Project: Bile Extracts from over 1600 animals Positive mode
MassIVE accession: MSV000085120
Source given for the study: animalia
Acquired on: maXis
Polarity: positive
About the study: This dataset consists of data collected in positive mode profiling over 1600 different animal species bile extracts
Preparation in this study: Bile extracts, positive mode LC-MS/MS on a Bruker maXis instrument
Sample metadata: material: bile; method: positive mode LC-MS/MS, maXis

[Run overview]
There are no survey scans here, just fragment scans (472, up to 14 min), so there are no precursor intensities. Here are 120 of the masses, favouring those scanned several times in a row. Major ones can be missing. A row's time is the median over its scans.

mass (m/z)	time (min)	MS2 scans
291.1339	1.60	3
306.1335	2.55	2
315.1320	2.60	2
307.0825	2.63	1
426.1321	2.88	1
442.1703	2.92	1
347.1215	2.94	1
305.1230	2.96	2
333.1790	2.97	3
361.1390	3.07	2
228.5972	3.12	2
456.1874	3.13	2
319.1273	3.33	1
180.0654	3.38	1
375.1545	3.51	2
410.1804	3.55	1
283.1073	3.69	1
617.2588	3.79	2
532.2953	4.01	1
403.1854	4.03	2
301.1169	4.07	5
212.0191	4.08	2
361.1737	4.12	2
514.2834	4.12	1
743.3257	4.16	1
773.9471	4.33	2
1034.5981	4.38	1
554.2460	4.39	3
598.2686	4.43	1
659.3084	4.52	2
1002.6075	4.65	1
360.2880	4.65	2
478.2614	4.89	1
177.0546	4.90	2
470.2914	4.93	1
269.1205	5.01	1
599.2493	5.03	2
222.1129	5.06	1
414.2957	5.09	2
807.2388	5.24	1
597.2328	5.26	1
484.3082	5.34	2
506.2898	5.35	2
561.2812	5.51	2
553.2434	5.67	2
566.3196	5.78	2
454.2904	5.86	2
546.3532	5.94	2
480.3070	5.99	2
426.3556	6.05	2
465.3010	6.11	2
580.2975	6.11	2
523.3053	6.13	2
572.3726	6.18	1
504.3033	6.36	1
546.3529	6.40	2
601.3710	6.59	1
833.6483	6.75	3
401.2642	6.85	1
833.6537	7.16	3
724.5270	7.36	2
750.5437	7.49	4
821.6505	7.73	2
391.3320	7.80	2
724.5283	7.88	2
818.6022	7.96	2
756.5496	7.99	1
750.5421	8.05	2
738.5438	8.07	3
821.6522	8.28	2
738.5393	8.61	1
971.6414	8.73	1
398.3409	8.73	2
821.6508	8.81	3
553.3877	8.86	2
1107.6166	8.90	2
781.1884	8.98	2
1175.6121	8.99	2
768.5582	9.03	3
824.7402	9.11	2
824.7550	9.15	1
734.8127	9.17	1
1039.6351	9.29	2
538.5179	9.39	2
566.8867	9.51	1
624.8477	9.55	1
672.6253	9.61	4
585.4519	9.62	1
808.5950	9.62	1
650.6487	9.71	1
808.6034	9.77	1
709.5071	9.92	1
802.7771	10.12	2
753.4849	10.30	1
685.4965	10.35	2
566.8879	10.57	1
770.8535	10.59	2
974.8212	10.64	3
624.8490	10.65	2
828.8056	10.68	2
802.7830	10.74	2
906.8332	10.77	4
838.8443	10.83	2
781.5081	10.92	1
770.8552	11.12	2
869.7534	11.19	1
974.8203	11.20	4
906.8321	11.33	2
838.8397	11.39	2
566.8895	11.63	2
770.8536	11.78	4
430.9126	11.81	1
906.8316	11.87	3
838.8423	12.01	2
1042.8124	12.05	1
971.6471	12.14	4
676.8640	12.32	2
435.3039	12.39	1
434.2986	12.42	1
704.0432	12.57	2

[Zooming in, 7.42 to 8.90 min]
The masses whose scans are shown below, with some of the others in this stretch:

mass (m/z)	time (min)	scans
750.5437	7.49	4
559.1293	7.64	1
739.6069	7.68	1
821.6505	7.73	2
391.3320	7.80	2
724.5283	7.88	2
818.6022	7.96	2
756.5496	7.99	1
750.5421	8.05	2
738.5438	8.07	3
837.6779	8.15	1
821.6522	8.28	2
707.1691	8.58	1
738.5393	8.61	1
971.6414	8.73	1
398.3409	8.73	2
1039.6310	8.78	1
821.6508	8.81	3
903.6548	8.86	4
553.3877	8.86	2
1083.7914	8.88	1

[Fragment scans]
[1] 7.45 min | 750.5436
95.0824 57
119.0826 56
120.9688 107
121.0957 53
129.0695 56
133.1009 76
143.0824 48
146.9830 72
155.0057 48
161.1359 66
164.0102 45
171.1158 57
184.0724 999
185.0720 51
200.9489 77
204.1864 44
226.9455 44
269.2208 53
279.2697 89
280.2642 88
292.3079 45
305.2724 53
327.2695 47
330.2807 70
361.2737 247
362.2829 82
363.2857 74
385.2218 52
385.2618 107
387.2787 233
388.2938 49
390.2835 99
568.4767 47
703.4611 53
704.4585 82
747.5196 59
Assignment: Likely formula C43H78NO8P ([M+H-H2O]+, ion C43H77NO7P+). (p = 0.76). Likely class: Glycerophospholipids.
Assigned peaks:
  120.9688 = C2H2O4P+
  129.0695 = C10H9+
  133.1009 = C10H13+
  146.9830 = C4H4O4P+
  164.0102 = C4H7NO4P+
  171.1158 = C13H15+
  184.0724 = C5H15NO4P+
  279.2697 = C19H35O+
  280.2642 = C18H34NO+
  327.2695 = C23H35O+
  330.2807 = C22H36NO+
  361.2737 = C23H37O3+
  363.2857 = C23H39O3+
  568.4767 = C34H67NO3P+ (C9H10O4 lost)

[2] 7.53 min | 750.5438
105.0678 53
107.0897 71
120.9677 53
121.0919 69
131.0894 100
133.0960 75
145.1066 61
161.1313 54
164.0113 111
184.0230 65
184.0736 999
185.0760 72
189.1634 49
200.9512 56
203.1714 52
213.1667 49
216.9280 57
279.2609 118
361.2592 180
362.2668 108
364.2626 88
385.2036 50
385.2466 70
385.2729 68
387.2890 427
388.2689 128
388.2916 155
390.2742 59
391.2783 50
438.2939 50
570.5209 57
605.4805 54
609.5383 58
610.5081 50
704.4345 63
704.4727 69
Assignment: Tentative composition C43H77NO7P+. (p = 0.76). Likely class: Glycerophospholipids.
Assigned peaks:
  105.0678 = C8H9+
  120.9677 = C2H2O4P+
  161.1313 = C12H17+
  189.1634 = C14H21+
  362.2668 = C22H36NO3+
  387.2890 = C25H39O3+
  438.2939 = C21H45NO6P+
  570.5209 = C38H68NO2+ (C5H9O5P lost)

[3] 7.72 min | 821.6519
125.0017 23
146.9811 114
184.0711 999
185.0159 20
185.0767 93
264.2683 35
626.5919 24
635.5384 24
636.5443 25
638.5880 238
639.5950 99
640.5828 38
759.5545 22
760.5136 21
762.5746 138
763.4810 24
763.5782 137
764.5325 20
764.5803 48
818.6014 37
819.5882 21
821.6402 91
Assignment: Tentatively the lipid SM 43:5;O2 (C48H89N2O6P, [M+H]+). A better scan would help confirm this. (p = 0.68).
Assigned peaks:
  184.0711 = C5H15NO4P+
  638.5880 = C43H76NO2+ (C5H14NO4P lost)
  762.5746 = C45H81NO6P+ (C3H9N lost)
  763.5782 = C44H80N2O6P+ (C4H10 lost)
  821.6402 = C48H90N2O6P+ precursor

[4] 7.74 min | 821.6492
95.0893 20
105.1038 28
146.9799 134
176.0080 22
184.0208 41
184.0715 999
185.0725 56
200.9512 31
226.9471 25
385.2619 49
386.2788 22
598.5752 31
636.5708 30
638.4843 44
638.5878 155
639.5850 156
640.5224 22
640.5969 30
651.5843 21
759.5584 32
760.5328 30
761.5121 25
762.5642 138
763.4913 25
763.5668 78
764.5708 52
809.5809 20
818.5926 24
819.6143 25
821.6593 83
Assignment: Tentatively the lipid SM 43:5;O2 (C48H89N2O6P, [M+H]+). (p = 0.66).
Assigned peaks:
  184.0715 = C5H15NO4P+
  638.4843 = C37H69NO5P+ (C11H21NO lost)
  638.5878 = C43H76NO2+ (C5H14NO4P lost)
  763.5668 = C44H80N2O6P+ (C4H10 lost)

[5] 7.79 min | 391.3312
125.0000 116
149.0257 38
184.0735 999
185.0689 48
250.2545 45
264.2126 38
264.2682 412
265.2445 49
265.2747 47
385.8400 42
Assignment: Ranked ion formulas (unconfirmed): C24H43N2O2+, score 0.58. If right, neutral C24H42N2O2, [M+H]+. Under C24H43N2O2+: assigned product ions: 264.2682 C18H34N+, 250.2545 C17H32N+. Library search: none.

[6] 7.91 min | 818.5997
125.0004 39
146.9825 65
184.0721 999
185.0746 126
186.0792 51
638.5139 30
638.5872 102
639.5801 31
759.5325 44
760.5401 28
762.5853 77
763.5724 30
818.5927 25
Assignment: Likely formula C48H84NO7P ([M+H]+, ion C48H85NO7P+). (p = 0.84). Likely class: Glycerophospholipids.
Assigned peaks:
  146.9825 = C4H4O4P+
  184.0721 = C5H15NO4P+
  638.5872 = C43H76NO2+ (C5H9O5P lost)
  759.5325 = C45H76O7P+ (C3H9N lost)
  818.5927 = C48H85NO7P+ precursor

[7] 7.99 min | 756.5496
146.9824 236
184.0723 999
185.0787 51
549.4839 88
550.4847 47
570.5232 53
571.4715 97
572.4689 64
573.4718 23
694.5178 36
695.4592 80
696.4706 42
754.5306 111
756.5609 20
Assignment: Likely formula C42H78NO8P ([M+H]+, ion C42H79NO8P+). (p = 0.85). Likely class: Glycerophospholipids.
Assigned peaks:
  146.9824 = C4H4O4P+
  184.0723 = C5H15NO4P+
  185.0787 = C9H13O4+
  549.4839 = C35H65O4+
  570.5232 = C38H68NO2+ (C4H11O6P lost)
  571.4715 = C37H63O4+

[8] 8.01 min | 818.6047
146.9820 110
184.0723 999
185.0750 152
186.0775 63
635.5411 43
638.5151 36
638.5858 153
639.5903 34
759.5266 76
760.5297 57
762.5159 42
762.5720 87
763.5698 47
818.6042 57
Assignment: Likely formula C48H84NO7P ([M+H]+, ion C48H85NO7P+). (p = 0.83). Likely class: Glycerophospholipids.
Assigned peaks:
  146.9820 = C4H4O4P+
  184.0723 = C5H15NO4P+
  638.5858 = C43H76NO2+ (C5H9O5P lost)
  759.5266 = C45H76O7P+ (C3H9N lost)
  760.5297 = C44H75NO7P+ (C4H10 lost)
  762.5720 = C45H81NO6P+ (C3H4O lost)
  818.6042 = C48H85NO7P+ precursor

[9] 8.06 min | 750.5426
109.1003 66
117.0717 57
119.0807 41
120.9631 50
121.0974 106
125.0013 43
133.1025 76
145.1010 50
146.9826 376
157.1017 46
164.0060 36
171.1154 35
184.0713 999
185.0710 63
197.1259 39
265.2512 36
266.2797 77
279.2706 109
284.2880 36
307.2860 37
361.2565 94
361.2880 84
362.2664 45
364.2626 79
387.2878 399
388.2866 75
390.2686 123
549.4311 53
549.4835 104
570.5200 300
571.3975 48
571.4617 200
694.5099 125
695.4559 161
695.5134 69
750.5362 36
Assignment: Likely formula C43H78NO8P ([M+H-H2O]+, ion C43H77NO7P+). (p = 0.74). Likely class: Glycerophospholipids.
Assigned peaks:
  109.1003 = C8H13+
  133.1025 = C10H13+
  145.1010 = C11H13+
  146.9826 = C4H4O4P+
  157.1017 = C12H13+
  184.0713 = C5H15NO4P+
  362.2664 = C22H36NO3+
  387.2878 = C25H39O3+
  549.4311 = C30H62O6P+
  694.5099 = C40H73NO6P+ (C3H4O lost)
  750.5362 = C43H77NO7P+ precursor

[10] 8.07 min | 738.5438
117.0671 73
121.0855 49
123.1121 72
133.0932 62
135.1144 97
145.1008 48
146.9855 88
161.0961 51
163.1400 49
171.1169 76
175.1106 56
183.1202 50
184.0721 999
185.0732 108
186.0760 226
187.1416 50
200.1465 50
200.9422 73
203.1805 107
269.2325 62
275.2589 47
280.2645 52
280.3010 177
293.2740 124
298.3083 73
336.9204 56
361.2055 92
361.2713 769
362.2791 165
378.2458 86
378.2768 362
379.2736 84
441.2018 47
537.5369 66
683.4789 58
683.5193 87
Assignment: Probably PC O-34:5, C42H76NO7P, as [M+H]+. (p = 0.76).
Assigned peaks:
  121.0855 = C5H13O3+
  135.1144 = C10H15+
  145.1008 = C11H13+
  161.0961 = C11H13O+
  171.1169 = C13H15+
  175.1106 = C12H15O+
  184.0721 = C5H15NO4P+
  203.1805 = C15H23+
  275.2589 = C16H35O3+
  280.2645 = C18H34NO+
  280.3010 = C19H38N+
  298.3083 = C19H40NO+
  361.2713 = C23H37O3+
  441.2018 = C22H34O7P+
  537.5369 = C39H69+

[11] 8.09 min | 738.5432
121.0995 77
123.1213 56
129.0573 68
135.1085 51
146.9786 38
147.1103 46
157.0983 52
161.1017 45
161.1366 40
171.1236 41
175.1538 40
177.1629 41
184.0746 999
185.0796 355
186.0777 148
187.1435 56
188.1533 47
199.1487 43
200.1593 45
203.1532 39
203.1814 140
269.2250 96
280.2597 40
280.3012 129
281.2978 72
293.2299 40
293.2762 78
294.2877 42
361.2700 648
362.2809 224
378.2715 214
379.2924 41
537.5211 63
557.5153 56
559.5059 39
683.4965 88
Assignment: Probably PC O-34:5, C42H76NO7P, as [M+H]+. (p = 0.76).
Assigned peaks:
  121.0995 = C9H13+
  177.1629 = C13H21+
  199.1487 = C15H19+
  269.2250 = C20H29+
  280.2597 = C18H34NO+
  280.3012 = C19H38N+
  361.2700 = C23H37O3+
  378.2715 = C19H41NO4P+
  379.2924 = C20H44O4P+
  537.5211 = C35H69O3+
  683.4965 = C39H72O7P+ (C3H5N lost)

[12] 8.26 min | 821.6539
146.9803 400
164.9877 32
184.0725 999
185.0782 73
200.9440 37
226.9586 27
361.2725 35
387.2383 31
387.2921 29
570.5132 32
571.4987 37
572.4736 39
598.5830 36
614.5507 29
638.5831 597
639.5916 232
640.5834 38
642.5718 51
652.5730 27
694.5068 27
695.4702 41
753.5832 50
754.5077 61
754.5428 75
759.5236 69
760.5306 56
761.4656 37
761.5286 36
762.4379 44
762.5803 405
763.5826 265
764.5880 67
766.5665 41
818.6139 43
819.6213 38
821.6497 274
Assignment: Tentative composition C46H91N2NaO6P+. (p = 0.74).
Assigned peaks:
  753.5832 = C41H83N2NaO6P+ (C5H8 lost)
  762.5803 = C43H82NNaO6P+ (C3H9N lost)
  821.6497 = C46H91N2NaO6P+ precursor

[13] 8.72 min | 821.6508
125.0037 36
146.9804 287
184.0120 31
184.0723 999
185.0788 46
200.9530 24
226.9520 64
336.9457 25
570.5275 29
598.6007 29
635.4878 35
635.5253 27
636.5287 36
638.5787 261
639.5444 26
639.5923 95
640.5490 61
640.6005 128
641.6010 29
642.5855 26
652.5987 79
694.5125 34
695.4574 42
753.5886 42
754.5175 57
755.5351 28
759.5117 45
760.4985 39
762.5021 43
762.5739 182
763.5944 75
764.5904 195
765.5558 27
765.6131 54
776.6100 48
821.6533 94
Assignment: Tentative composition C46H91N2NaO6P+. (p = 0.74).
Assigned peaks:
  762.5739 = C43H82NNaO6P+ (C3H9N lost)
  763.5944 = C44H85NaO6P+ (C2H6N2 lost)
  764.5904 = C43H84NNaO6P+ (C3H7N lost)
  821.6533 = C46H91N2NaO6P+ precursor

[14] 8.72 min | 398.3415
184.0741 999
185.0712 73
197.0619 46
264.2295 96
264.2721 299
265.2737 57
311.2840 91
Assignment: Ranked ion formulas (unconfirmed): C27H44NO+, score 0.67. If right, neutral C27H43NO, [M+H]+. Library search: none.

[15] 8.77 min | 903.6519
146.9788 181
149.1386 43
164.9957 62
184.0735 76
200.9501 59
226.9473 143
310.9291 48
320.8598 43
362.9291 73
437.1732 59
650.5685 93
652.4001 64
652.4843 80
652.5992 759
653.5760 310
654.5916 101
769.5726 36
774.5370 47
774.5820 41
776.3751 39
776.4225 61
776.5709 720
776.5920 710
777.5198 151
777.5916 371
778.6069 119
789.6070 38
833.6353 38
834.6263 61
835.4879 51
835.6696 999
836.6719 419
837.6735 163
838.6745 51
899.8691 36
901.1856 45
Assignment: Tentative composition C50H93N2NaO8P+. This ion alone may not settle the call. (p = 0.55).
Assigned peaks:
  146.9788 = C4N2NaO3+
  652.4001 = C35H59NO8P+
  774.5370 = C43H78NNaO7P+ (C7H15NO lost)
  777.5198 = C41H75N2NaO8P+ (C9H18 lost)

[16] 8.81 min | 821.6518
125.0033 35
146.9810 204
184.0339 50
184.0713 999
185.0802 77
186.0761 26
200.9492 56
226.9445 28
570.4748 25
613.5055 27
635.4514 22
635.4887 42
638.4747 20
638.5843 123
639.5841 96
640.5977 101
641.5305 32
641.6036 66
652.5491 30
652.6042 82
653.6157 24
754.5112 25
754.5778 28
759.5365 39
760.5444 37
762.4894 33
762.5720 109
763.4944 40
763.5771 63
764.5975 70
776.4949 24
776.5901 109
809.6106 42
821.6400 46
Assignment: Tentative composition C46H91N2NaO6P+. (p = 0.74).
Assigned peaks:
  762.5720 = C43H82NNaO6P+ (C3H9N lost)
  763.5771 = C42H81N2NaO6P+ (C4H10 lost)
  764.5975 = C43H84NNaO6P+ (C3H7N lost)
  776.5901 = C44H84NNaO6P+ (C2H7N lost)
  821.6400 = C46H91N2NaO6P+ precursor

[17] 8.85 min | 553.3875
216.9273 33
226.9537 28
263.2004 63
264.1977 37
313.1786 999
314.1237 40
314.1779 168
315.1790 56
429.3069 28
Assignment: Likely formula C30H58O5S ([M+Na]+, ion C30H58NaO5S+). (p = 0.70).
Possible structures for C30H58O5S [M+Na]+ (probability):
  37% Didodecyl 3,3'-sulphinylbispropionate, CCCCCCCCCCCCOC(=O)CC[S+]([O-])CCC(=O)OCCCCCCCCCCCC
  63% none of these

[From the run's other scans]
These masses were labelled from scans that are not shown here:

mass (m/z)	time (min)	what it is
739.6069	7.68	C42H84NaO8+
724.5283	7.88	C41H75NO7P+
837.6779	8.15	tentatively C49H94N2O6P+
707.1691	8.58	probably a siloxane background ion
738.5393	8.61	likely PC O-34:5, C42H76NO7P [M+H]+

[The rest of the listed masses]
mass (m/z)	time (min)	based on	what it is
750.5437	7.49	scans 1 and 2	probably C43H78NO8P [M+H-H2O]+
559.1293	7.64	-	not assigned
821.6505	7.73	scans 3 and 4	tentatively SM 43:5;O2, C48H89N2O6P [M+H]+
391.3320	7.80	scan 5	not assigned
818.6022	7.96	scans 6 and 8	probably C48H84NO7P [M+H]+
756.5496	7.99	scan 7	probably C42H78NO8P [M+H]+
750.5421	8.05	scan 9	probably C43H78NO8P [M+H-H2O]+
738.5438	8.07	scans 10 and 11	likely PC O-34:5, C42H76NO7P [M+H]+
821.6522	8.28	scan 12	tentatively C46H91N2NaO6P+
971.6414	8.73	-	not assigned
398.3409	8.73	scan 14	not assigned
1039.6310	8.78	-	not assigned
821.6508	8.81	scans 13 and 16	tentatively C46H91N2NaO6P+
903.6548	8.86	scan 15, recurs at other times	tentatively C50H93N2NaO8P+ (perhaps background, or a peak's tail)
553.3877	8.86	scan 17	probably C30H58O5S [M+Na]+
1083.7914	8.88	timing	probably [2M+Na]+ of the molecule that gives 553.3877 (C30H58O5S)

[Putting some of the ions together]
- At 8.86 min, 2 masses probably come from one molecule, C30H58O5S: 553.3877 [M+Na]+ and 1083.7914 [2M+Na]+.